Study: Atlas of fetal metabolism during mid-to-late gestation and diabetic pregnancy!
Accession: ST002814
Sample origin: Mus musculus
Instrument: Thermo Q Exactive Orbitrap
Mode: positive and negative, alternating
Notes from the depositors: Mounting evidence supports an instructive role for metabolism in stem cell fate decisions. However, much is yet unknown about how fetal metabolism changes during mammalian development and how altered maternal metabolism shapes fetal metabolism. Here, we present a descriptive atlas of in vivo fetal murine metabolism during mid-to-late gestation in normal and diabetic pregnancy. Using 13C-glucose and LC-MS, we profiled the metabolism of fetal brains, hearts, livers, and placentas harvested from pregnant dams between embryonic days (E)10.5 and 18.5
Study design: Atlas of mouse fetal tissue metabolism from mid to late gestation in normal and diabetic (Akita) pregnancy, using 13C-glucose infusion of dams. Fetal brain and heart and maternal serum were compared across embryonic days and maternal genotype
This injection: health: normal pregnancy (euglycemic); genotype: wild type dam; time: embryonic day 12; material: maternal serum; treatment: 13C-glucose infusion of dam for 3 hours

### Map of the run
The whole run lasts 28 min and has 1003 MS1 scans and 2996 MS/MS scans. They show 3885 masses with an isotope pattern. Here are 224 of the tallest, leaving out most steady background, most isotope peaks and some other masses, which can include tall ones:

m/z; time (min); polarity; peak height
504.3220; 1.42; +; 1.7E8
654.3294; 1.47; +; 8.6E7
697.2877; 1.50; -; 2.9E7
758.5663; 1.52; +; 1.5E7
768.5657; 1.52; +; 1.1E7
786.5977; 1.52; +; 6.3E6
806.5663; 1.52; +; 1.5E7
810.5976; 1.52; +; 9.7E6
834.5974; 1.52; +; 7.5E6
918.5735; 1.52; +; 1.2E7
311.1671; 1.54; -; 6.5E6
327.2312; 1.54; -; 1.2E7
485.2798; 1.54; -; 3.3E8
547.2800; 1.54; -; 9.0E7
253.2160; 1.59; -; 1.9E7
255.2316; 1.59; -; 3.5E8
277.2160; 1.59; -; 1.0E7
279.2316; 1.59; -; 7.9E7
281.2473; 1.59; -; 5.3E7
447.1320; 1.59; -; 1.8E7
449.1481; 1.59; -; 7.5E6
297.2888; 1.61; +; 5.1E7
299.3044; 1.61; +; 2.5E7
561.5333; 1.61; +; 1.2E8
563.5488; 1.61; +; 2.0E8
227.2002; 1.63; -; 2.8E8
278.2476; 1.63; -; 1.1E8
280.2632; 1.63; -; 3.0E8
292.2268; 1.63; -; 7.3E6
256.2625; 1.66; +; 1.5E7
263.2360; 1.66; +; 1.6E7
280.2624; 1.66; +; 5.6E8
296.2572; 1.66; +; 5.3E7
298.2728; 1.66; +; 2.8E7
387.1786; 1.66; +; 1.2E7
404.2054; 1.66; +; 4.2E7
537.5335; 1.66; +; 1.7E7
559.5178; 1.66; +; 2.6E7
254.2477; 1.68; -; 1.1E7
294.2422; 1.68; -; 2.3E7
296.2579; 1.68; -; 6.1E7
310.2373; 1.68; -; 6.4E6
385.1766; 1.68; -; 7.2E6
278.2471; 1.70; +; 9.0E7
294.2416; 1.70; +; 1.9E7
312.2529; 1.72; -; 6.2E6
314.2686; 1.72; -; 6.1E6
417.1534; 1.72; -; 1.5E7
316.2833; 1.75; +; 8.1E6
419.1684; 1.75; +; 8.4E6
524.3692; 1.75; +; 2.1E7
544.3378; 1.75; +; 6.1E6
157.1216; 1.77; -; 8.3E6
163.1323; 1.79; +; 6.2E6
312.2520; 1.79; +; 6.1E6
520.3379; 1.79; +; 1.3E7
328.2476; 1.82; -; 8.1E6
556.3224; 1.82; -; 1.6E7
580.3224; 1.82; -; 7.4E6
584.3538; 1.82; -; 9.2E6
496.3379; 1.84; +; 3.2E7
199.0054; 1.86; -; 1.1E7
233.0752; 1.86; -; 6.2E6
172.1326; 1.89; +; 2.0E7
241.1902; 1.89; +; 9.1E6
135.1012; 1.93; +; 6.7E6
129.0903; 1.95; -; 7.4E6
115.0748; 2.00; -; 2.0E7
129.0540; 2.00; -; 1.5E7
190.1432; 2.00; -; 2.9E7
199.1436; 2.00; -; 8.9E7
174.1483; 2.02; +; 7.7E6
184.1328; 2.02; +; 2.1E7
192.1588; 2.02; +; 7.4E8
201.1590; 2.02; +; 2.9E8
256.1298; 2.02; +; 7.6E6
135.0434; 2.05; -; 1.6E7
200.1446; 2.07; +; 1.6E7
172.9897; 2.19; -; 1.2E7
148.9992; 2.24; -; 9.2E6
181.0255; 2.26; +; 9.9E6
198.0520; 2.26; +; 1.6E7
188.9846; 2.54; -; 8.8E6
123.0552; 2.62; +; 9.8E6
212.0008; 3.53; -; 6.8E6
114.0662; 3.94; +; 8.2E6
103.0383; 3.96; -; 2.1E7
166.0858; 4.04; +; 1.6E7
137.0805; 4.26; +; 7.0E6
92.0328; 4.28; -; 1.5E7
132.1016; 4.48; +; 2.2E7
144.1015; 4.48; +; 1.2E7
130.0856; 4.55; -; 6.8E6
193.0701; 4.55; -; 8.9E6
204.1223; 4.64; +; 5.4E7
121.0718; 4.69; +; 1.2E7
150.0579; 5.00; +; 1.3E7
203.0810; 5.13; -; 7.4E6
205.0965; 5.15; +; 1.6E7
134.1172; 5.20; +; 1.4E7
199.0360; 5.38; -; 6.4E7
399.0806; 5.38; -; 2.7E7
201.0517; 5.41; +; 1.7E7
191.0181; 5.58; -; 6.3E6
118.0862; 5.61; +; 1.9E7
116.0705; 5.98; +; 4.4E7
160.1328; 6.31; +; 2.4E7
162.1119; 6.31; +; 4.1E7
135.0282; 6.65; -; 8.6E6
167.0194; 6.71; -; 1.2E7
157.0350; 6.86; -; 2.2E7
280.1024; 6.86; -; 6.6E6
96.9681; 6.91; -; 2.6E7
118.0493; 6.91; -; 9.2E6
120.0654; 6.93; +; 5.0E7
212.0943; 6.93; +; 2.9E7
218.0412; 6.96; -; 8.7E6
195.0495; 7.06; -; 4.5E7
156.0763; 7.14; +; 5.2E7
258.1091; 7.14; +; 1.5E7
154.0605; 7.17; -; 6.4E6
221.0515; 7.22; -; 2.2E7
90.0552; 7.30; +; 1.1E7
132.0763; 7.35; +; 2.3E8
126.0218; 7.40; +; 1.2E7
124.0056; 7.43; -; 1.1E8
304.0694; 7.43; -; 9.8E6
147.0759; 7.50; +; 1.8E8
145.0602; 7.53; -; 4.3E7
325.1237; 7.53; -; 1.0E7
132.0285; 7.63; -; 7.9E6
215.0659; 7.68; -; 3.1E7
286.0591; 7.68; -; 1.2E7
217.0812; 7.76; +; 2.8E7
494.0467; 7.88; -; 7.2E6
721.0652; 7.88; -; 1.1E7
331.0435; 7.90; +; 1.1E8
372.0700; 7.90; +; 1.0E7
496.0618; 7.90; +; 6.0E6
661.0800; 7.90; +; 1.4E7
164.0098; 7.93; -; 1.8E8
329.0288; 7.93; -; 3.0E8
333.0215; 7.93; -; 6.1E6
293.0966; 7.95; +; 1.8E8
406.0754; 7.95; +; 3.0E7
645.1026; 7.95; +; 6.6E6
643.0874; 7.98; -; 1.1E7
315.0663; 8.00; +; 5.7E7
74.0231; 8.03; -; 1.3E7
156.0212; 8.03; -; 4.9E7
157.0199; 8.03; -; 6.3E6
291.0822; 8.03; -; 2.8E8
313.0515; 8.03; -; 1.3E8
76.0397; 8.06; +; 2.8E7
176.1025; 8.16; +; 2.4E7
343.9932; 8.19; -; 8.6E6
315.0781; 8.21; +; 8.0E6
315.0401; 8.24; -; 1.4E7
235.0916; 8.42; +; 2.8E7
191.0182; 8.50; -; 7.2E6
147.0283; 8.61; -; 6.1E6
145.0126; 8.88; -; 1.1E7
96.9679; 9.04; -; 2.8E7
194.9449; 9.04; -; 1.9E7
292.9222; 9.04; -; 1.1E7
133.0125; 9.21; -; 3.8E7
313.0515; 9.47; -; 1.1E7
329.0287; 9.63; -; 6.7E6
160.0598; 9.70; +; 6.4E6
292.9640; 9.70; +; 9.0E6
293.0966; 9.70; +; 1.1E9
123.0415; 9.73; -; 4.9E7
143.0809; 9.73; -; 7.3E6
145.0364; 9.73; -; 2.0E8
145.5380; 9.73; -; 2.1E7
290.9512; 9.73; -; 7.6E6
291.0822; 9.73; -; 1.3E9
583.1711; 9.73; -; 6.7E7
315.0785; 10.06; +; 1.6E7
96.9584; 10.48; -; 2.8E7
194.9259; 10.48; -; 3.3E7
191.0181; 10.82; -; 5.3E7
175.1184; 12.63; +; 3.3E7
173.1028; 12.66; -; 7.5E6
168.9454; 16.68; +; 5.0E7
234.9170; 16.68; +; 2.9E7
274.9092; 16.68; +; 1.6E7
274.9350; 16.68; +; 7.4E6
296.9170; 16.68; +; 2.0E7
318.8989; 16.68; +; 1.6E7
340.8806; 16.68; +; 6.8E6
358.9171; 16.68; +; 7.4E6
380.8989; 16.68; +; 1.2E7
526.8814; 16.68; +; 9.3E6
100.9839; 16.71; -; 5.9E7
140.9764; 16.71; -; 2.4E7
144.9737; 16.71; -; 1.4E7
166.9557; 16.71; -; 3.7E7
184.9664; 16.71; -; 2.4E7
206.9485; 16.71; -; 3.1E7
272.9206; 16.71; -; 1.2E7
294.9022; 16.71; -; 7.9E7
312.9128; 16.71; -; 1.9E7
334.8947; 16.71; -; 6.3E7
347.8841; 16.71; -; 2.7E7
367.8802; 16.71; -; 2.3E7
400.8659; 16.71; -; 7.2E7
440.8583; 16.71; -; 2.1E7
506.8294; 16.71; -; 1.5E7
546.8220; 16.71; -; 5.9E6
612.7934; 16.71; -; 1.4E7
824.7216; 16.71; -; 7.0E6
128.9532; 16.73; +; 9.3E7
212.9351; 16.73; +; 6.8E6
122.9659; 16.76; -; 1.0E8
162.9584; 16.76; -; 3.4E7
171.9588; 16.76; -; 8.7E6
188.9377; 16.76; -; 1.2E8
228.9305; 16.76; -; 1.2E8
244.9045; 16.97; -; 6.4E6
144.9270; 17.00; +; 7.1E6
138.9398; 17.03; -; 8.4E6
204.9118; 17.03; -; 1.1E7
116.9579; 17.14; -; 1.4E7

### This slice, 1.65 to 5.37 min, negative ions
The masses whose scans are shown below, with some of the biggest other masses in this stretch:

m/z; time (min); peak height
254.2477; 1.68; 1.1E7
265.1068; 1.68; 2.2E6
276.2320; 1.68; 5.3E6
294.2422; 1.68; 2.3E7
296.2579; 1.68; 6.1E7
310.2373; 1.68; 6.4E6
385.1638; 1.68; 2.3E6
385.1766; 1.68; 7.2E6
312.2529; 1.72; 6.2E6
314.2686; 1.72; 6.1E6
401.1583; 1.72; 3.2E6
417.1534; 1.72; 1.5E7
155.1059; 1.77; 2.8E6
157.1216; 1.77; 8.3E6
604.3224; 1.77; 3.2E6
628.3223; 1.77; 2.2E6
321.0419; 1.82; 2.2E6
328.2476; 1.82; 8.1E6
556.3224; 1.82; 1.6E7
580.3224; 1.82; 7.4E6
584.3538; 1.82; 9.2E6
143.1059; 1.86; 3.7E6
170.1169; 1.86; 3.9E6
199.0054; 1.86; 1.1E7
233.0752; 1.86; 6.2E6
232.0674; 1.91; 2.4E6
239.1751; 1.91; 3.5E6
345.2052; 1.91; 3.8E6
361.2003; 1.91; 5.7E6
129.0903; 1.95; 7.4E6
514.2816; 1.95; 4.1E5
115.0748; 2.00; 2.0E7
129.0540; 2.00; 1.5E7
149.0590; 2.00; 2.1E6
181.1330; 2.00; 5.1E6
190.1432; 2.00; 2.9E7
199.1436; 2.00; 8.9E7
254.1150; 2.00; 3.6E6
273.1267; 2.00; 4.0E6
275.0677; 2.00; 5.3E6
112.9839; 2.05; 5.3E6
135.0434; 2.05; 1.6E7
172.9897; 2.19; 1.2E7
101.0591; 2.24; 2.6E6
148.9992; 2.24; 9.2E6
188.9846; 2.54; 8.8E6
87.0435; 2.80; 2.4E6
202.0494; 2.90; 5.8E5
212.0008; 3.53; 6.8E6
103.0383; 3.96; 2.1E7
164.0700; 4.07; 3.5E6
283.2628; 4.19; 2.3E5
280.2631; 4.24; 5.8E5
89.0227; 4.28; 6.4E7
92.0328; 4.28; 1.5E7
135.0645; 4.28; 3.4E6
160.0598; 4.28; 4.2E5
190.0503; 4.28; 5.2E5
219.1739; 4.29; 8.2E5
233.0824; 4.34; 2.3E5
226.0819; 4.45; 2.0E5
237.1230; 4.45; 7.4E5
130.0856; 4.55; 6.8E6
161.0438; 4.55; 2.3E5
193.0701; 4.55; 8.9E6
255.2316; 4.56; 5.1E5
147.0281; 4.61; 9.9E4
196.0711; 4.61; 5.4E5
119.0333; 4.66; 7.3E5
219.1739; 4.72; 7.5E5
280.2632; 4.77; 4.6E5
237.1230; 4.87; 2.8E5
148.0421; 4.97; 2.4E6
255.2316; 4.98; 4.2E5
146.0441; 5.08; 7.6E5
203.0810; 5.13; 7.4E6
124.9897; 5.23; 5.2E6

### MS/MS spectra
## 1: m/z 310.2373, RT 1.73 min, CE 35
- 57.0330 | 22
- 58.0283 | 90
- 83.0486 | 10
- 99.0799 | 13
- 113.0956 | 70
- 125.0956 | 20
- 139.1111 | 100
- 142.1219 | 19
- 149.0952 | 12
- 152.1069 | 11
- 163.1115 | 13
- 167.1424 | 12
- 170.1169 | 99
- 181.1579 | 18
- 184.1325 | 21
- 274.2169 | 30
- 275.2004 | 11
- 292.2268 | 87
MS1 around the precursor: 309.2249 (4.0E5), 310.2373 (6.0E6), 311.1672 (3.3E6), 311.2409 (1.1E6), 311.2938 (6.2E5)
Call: Ion C18H32NO3-, likely [M-H]- of C18H33NO3; structure open. Some main peaks are unassigned, so the spectrum may be mixed.

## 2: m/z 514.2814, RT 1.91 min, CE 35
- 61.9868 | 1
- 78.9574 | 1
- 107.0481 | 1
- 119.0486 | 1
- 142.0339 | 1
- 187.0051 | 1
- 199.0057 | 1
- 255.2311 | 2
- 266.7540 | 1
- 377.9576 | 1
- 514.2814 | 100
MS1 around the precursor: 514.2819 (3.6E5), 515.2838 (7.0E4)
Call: Ion formula probably C26H44NO7S-. A better scan would help confirm this.

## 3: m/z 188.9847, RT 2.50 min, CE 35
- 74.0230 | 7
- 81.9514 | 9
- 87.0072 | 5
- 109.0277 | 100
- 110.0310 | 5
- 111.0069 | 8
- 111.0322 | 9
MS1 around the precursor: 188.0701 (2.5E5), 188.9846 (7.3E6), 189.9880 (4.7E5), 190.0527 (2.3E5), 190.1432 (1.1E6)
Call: Ion C6H5O5S-, likely [M-H]- of C6H6O5S; structure open. Some main peaks are unassigned, so the spectrum may be mixed.

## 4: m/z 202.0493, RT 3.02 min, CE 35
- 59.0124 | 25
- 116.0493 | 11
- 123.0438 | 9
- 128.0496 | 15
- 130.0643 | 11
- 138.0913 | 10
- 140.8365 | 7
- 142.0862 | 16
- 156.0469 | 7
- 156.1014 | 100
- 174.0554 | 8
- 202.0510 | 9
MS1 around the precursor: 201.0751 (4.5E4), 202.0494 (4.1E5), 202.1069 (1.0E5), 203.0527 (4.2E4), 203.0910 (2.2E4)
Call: Composition C11H8NO3-; not identified further. A better scan would help confirm this.

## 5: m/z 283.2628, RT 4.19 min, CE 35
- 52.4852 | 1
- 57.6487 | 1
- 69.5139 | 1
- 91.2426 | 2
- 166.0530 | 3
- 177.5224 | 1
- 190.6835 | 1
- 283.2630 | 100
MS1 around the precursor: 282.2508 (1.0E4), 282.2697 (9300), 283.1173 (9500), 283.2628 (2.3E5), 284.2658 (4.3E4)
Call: Composition C18H35O2-; not identified further. A better scan would help confirm this.

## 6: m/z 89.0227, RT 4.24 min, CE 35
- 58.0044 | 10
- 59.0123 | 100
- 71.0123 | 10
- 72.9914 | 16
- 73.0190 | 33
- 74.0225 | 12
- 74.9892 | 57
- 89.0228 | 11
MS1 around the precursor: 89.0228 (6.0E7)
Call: Mass differences fit H2O to 71.0123, CH2O to 59.0123. No formula scored well. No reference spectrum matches.

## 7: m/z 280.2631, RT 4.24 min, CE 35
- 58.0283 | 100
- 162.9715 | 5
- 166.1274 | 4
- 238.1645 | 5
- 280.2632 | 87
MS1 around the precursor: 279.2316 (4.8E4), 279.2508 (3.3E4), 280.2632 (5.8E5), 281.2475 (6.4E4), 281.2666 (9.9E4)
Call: Ion formula probably C18H34NO-. Some main peaks are unassigned, so the spectrum may be mixed.

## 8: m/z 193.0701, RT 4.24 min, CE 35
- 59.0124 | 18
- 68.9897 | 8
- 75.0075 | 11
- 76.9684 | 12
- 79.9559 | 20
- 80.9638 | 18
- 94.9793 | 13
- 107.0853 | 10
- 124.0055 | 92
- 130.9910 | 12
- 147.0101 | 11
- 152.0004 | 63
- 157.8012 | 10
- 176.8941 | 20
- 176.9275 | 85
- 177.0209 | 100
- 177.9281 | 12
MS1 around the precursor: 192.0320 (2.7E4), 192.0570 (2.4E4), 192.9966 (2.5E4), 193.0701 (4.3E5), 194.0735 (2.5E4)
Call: Composition C7H13O6-; not identified further. A better scan would help confirm this. Some main peaks are unassigned, so the spectrum may be mixed.

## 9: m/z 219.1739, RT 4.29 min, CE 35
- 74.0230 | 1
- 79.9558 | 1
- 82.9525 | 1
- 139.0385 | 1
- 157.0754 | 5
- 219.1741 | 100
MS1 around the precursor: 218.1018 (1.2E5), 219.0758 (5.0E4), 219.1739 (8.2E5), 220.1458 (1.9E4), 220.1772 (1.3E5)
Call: Ion formula probably C15H23O-. A better scan would help confirm this.

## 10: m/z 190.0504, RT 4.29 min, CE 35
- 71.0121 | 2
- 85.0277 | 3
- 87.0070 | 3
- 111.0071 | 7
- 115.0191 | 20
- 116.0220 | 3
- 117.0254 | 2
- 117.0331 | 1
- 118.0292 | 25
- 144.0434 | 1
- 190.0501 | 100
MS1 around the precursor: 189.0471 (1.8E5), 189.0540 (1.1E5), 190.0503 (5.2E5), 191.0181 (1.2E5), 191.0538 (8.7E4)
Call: Ion C10H8NO3-, likely [M-H]- of C10H9NO3; structure open.
Annotated peaks:
  118.0292 = C7H4NO-
  190.0501 = C10H8NO3- precursor

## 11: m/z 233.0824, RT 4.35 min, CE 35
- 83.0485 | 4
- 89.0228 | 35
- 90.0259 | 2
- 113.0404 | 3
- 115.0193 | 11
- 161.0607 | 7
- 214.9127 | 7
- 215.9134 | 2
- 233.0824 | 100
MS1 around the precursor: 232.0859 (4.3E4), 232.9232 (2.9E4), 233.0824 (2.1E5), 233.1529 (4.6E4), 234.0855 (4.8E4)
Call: Ion C13H13O4-, likely [M-H]- of C13H14O4; structure open.

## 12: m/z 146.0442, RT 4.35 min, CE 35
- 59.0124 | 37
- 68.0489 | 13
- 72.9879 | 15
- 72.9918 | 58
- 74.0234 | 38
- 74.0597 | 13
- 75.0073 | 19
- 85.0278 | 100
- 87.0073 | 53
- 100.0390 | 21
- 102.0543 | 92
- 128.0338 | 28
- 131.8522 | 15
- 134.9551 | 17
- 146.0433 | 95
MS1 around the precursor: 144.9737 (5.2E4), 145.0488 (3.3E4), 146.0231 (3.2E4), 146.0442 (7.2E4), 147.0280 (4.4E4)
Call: Ion formula probably C5H8NO4-. A better scan would help confirm this.

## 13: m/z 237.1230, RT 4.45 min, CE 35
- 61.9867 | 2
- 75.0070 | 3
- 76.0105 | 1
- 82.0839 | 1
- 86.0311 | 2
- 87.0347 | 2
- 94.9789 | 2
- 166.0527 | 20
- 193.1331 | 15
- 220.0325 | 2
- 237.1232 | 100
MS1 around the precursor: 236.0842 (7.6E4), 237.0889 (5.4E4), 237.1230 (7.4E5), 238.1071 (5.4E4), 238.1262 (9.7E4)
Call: Ion formula probably C12H17N2O3-. A better scan would help confirm this.

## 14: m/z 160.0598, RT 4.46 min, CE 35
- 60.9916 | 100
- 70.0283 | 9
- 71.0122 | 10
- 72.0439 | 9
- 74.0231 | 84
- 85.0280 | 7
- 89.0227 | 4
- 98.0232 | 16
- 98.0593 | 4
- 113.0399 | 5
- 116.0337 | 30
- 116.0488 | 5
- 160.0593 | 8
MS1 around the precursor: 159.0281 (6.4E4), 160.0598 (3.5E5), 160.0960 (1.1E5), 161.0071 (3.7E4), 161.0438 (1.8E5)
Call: Composition C6H10NO4-; not identified further. Some main peaks are unassigned, so the spectrum may be mixed.

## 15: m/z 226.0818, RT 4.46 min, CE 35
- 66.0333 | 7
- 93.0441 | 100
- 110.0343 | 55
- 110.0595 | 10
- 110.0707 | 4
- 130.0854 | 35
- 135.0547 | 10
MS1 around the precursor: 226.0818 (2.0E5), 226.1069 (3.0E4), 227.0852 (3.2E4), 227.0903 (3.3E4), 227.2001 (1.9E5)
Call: Likely Deoxycytidine, N=c1ccn(C2CC(O)C(CO)O2)c(O)n1 (C9H13N3O4, [M-H]-). Likely class: Pyrimidine nucleosides.
Ranked candidates for C9H13N3O4 [M-H]-:
  Deoxycytidine, N=c1ccn(C2CC(O)C(CO)O2)c(O)n1 0.81
  not listed 0.19

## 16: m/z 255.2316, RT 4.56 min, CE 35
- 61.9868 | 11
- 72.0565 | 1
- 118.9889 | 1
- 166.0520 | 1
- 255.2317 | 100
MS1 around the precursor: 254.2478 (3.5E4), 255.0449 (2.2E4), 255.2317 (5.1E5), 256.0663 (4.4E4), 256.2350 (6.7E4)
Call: Ion formula probably C16H31O2-.

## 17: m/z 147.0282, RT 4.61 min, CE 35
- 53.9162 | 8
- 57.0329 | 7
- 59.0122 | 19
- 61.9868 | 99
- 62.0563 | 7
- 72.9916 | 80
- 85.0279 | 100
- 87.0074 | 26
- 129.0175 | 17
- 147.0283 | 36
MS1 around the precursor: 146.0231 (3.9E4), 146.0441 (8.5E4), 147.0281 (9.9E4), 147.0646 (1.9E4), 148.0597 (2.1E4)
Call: Composition C5H7O5-; not identified further. A better scan would help confirm this. Some main peaks are unassigned, so the spectrum may be mixed.

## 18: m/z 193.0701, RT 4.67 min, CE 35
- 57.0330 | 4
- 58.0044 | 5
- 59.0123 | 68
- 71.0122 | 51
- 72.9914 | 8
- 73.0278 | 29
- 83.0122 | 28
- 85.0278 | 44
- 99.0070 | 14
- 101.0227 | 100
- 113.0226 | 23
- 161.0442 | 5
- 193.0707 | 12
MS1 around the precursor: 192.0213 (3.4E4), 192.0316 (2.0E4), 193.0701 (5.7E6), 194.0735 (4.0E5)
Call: Ion formula probably C7H13O6-. The call may need more than this one scan. Some main peaks are unassigned, so the spectrum may be mixed.

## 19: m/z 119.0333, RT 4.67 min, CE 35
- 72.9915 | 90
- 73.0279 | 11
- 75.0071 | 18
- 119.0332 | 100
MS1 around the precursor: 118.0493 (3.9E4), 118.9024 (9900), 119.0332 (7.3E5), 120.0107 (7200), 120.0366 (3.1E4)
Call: Mass differences fit CH2O2 to 73.0279, C2H6O to 72.9915. No formula scored well. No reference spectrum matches.

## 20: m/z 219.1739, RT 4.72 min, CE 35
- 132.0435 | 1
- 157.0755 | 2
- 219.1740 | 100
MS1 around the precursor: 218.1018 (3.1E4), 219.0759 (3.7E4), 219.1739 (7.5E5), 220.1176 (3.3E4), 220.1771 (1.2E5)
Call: Ion formula probably C15H23O-. A better scan would help confirm this.

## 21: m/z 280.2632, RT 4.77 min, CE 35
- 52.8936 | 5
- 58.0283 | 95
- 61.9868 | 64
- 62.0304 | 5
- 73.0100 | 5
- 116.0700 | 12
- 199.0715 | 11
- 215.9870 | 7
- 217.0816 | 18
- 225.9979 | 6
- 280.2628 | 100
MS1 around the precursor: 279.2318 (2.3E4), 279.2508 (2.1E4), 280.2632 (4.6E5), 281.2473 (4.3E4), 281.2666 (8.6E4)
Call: Ion formula probably C18H34NO-. A better scan would help confirm this. Some main peaks are unassigned, so the spectrum may be mixed.

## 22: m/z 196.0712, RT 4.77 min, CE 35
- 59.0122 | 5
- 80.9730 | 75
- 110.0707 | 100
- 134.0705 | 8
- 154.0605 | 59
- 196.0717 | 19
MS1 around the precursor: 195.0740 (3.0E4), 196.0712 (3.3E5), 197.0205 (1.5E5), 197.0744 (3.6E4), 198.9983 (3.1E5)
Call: [M-H]- of C8H11N3O3; best candidate, uncertain: N-Acetylhistidine, CC(=O)NC(Cc1cnc[nH]1)C(=O)O. Some main peaks are unassigned, so the spectrum may be mixed.

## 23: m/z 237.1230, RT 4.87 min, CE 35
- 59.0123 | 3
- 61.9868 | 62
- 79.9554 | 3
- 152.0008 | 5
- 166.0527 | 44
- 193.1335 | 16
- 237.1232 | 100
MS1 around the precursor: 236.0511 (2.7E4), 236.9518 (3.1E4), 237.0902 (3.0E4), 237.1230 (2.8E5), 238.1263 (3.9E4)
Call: Ion formula probably C12H17N2O3-. A better scan would help confirm this.

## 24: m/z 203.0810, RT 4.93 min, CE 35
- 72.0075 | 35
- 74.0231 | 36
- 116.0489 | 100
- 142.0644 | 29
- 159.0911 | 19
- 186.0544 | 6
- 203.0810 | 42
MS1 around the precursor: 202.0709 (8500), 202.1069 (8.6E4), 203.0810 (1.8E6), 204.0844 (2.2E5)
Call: Ion formula probably C11H11N2O2-. The call may need more than this one scan. Some main peaks are unassigned, so the spectrum may be mixed.

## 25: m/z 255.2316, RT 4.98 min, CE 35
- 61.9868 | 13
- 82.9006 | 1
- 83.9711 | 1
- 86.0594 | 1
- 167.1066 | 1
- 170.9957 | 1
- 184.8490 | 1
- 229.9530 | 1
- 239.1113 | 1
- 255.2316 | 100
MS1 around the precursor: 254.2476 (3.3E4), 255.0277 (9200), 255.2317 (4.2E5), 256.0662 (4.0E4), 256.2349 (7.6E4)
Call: Ion formula probably C16H31O2-.

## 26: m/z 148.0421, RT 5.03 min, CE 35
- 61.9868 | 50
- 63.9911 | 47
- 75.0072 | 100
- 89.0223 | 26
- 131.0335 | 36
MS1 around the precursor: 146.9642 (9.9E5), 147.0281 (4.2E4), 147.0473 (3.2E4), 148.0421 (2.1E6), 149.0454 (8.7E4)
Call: Composition C5H10NO2S-; not identified further. A better scan would help confirm this. Some main peaks are unassigned, so the spectrum may be mixed.

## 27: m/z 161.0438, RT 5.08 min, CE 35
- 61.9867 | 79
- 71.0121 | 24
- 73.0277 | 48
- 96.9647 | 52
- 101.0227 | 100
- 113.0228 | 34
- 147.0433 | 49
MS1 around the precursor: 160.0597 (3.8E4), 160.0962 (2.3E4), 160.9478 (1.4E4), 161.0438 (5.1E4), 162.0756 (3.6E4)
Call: Ion formula probably C6H9O5-. A better scan would help confirm this. Some main peaks are unassigned, so the spectrum may be mixed.

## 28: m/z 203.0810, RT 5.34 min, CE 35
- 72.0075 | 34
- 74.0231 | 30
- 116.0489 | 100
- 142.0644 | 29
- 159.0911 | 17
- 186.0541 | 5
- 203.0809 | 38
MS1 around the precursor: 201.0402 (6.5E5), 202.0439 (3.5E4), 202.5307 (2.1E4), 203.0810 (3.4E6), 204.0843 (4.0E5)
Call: Ion formula probably C11H11N2O2-. The call may need more than this one scan. Some main peaks are unassigned, so the spectrum may be mixed.

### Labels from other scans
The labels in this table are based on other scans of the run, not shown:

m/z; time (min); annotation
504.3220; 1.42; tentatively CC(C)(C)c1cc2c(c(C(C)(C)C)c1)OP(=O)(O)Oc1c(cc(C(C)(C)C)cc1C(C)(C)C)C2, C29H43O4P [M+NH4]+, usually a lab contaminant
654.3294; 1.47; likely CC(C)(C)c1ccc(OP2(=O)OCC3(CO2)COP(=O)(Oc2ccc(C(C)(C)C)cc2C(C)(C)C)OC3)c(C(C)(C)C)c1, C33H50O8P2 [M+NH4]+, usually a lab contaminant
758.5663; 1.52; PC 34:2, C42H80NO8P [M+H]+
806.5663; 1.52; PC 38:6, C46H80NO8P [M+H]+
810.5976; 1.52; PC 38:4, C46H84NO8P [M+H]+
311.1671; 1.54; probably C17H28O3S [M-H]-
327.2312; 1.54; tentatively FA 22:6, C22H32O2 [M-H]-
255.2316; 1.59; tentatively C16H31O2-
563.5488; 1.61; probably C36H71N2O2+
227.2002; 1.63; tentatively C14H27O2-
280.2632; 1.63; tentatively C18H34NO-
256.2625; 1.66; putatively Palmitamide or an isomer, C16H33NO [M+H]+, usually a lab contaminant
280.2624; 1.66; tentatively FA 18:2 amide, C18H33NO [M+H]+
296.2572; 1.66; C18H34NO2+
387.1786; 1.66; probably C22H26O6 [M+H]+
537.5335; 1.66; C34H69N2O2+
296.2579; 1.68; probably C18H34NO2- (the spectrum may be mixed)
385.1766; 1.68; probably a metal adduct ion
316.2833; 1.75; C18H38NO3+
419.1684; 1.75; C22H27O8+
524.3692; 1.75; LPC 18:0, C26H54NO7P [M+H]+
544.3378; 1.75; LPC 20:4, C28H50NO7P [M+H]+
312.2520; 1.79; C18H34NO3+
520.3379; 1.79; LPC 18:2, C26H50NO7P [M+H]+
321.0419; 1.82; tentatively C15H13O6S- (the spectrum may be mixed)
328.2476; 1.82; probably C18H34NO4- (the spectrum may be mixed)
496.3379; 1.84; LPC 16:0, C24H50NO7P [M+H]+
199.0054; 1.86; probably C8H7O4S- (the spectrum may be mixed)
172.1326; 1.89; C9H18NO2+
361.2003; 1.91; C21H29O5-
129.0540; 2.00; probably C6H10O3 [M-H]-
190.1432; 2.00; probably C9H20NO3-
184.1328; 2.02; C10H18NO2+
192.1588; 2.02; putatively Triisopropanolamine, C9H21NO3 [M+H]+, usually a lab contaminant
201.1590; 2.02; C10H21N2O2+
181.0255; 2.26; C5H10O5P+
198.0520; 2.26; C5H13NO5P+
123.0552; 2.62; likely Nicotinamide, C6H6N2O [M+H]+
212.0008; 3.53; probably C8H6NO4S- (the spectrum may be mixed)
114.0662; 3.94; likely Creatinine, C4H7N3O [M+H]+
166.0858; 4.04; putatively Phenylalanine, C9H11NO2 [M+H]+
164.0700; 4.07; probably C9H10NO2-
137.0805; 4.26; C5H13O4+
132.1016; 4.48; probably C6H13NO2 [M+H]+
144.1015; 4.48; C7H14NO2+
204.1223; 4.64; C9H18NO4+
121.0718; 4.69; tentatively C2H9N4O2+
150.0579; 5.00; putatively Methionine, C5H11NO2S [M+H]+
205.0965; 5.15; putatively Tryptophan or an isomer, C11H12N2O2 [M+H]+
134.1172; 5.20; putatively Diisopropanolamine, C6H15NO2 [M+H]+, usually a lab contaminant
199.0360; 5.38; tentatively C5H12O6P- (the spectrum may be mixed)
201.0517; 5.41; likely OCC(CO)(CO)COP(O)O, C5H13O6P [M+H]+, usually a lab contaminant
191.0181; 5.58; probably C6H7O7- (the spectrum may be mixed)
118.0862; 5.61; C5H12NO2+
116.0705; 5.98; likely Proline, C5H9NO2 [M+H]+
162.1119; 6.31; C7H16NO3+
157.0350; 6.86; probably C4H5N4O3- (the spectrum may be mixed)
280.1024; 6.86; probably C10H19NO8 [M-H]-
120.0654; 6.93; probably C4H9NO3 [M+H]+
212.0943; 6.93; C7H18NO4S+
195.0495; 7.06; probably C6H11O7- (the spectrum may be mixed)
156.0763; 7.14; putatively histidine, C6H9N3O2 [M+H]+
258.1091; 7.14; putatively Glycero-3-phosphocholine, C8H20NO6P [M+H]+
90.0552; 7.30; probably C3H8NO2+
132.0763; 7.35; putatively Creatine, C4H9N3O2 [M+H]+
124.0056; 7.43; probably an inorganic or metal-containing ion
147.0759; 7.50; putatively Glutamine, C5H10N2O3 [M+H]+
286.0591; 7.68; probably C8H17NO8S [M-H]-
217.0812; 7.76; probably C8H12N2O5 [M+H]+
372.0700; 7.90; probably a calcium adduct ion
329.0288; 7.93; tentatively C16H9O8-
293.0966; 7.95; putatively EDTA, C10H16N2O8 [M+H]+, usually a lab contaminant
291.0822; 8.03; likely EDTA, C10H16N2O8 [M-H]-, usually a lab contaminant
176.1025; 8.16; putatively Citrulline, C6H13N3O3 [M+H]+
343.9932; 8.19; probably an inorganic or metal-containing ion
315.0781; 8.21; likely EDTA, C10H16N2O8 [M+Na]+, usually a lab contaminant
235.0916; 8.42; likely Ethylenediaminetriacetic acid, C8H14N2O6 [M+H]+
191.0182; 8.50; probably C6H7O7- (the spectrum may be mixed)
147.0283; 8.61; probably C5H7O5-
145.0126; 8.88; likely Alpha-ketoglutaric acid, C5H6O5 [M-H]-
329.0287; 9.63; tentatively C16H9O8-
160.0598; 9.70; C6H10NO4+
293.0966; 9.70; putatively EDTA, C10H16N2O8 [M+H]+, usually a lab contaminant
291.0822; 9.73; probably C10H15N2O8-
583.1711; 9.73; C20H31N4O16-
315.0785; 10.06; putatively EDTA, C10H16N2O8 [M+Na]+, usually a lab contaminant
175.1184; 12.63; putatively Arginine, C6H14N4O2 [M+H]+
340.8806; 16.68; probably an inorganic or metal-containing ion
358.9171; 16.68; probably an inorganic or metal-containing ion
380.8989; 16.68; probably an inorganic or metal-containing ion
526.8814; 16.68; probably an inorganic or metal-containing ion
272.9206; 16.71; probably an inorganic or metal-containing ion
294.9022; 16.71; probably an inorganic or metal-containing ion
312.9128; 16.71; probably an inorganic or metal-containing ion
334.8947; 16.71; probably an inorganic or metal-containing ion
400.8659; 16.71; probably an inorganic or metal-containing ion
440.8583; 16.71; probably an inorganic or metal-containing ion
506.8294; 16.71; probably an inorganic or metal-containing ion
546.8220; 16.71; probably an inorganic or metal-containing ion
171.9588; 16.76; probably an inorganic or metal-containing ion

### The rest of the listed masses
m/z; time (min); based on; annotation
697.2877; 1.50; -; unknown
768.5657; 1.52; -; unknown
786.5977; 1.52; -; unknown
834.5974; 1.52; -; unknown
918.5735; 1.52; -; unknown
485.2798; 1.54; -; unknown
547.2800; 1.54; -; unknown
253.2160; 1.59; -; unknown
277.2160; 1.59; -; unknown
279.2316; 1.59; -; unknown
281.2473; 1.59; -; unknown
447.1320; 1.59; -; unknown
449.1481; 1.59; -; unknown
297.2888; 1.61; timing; probably [M+NH4]+ of the molecule that gives 280.2624 (tentatively FA 18:2 amide)
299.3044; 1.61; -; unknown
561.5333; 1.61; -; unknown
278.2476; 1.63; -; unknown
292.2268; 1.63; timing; probably [M-H-H2O]- of the molecule that gives 310.2373 (C18H33NO3)
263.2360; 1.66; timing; probably [M+H-NH3]+ of the molecule that gives 280.2624 (tentatively FA 18:2 amide)
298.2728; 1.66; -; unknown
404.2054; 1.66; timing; probably [M+NH4]+ of the molecule that gives 387.1786 (C22H26O6)
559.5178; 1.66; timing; probably [2M+H]+ of the molecule that gives 280.2624 (tentatively FA 18:2 amide)
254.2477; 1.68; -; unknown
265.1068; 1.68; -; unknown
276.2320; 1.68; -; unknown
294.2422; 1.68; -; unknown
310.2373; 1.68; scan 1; probably C18H33NO3 [M-H]- (the spectrum may be mixed)
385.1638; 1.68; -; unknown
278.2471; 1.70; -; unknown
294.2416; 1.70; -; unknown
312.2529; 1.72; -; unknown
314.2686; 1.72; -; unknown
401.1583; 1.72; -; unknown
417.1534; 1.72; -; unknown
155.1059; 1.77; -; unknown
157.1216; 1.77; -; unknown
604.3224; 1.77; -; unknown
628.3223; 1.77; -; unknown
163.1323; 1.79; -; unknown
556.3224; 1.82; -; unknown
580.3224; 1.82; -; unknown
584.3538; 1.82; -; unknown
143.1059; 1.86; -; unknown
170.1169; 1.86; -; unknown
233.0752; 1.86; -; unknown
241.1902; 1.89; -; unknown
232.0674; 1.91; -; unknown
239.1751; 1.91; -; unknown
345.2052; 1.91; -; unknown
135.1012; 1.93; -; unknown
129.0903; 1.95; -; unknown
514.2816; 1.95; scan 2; tentatively C26H44NO7S-
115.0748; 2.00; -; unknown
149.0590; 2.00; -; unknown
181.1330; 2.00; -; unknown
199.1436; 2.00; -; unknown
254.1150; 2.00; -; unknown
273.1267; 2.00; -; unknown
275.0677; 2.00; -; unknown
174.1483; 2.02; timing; probably [M+H-H2O]+ of the molecule that gives 192.1588 (putatively Triisopropanolamine), usually a lab contaminant
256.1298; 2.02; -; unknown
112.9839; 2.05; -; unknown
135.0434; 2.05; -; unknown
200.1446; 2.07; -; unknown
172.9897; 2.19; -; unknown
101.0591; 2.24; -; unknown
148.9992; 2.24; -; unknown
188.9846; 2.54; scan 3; probably C6H6O5S [M-H]- (the spectrum may be mixed)
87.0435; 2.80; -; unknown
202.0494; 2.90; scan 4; probably C11H8NO3-
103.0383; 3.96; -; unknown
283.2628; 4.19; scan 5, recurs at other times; probably C18H35O2- (perhaps background, or a peak's tail)
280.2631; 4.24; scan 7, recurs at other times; tentatively C18H34NO- (the spectrum may be mixed) (perhaps background, or a peak's tail)
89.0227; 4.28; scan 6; unknown
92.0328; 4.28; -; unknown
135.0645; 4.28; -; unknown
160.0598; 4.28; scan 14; probably C6H10NO4- (the spectrum may be mixed)
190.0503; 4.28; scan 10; probably C10H9NO3 [M-H]-
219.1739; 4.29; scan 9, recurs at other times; tentatively C15H23O- (perhaps background, or a peak's tail)
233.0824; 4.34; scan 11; probably C13H14O4 [M-H]-
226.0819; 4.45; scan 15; likely Deoxycytidine, C9H13N3O4 [M-H]-
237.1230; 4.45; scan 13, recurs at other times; tentatively C12H17N2O3- (perhaps background, or a peak's tail)
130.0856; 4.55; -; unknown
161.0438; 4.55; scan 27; tentatively C6H9O5- (the spectrum may be mixed)
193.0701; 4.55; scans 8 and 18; probably C7H13O6- (the spectrum may be mixed)
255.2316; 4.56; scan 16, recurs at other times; tentatively C16H31O2- (perhaps background, or a peak's tail)
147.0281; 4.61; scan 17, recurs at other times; probably C5H7O5- (the spectrum may be mixed) (perhaps background, or a peak's tail)
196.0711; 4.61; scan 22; tentatively N-Acetylhistidine, C8H11N3O3 [M-H]- (the spectrum may be mixed)
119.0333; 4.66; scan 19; unknown
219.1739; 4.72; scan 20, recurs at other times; tentatively C15H23O- (perhaps background, or a peak's tail)
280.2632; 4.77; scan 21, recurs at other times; tentatively C18H34NO- (the spectrum may be mixed) (perhaps background, or a peak's tail)
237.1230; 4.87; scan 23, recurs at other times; tentatively C12H17N2O3- (perhaps background, or a peak's tail)
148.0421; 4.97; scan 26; probably C5H10NO2S- (the spectrum may be mixed)
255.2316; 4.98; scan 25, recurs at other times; tentatively C16H31O2- (perhaps background, or a peak's tail)
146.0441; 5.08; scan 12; tentatively C5H8NO4-
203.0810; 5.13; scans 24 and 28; tentatively C11H11N2O2- (the spectrum may be mixed)
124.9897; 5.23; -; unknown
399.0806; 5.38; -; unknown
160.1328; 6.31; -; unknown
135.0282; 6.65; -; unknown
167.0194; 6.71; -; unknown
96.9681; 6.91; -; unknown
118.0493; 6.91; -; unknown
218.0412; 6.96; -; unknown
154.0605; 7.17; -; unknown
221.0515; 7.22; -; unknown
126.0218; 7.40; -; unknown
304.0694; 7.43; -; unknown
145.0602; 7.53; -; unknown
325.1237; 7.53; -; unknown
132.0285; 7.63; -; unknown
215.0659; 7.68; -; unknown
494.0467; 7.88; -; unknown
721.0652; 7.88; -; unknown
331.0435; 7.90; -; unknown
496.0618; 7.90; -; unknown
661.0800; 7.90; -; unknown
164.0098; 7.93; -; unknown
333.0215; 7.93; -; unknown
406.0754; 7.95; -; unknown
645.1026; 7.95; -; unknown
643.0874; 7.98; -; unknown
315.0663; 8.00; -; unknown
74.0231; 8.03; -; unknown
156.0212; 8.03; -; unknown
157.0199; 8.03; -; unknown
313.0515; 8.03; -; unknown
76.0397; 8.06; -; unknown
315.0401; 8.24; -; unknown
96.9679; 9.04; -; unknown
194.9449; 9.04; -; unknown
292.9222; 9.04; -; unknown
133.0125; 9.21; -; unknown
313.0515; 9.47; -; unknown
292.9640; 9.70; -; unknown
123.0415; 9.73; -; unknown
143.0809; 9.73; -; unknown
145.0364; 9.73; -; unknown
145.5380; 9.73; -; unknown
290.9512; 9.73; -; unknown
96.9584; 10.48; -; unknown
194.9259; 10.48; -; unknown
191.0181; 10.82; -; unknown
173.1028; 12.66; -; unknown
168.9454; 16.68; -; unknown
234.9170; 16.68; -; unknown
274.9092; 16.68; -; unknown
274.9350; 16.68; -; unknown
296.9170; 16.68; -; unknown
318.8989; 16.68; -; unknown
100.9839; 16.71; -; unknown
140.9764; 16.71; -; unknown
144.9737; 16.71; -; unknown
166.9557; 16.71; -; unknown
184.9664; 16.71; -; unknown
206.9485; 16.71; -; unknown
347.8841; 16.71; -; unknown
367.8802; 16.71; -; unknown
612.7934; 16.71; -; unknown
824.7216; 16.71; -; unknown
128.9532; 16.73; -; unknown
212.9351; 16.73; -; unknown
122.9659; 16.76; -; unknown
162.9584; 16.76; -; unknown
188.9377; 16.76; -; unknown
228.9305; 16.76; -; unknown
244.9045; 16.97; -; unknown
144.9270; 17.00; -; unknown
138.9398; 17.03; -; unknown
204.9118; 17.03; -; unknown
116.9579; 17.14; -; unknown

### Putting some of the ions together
- At 1.66 min, 4 masses probably come from one molecule, tentatively FA 18:2 amide (C18H33NO): 280.2624 [M+H]+, 297.2888 [M+NH4]+, 559.5178 [2M+H]+ and 263.2360 [M+H-NH3]+.
- At 1.66 min, 2 masses probably come from one molecule, C22H26O6: 387.1786 [M+H]+ and 404.2054 [M+NH4]+.
- At 1.68 min, 2 masses probably come from one molecule, C18H33NO3: 310.2373 [M-H]- and 292.2268 [M-H-H2O]-.
- At 2.02 min, 2 masses probably come from one molecule, putatively Triisopropanolamine (C9H21NO3), usually a lab contaminant: 192.1588 [M+H]+ and 174.1483 [M+H-H2O]+.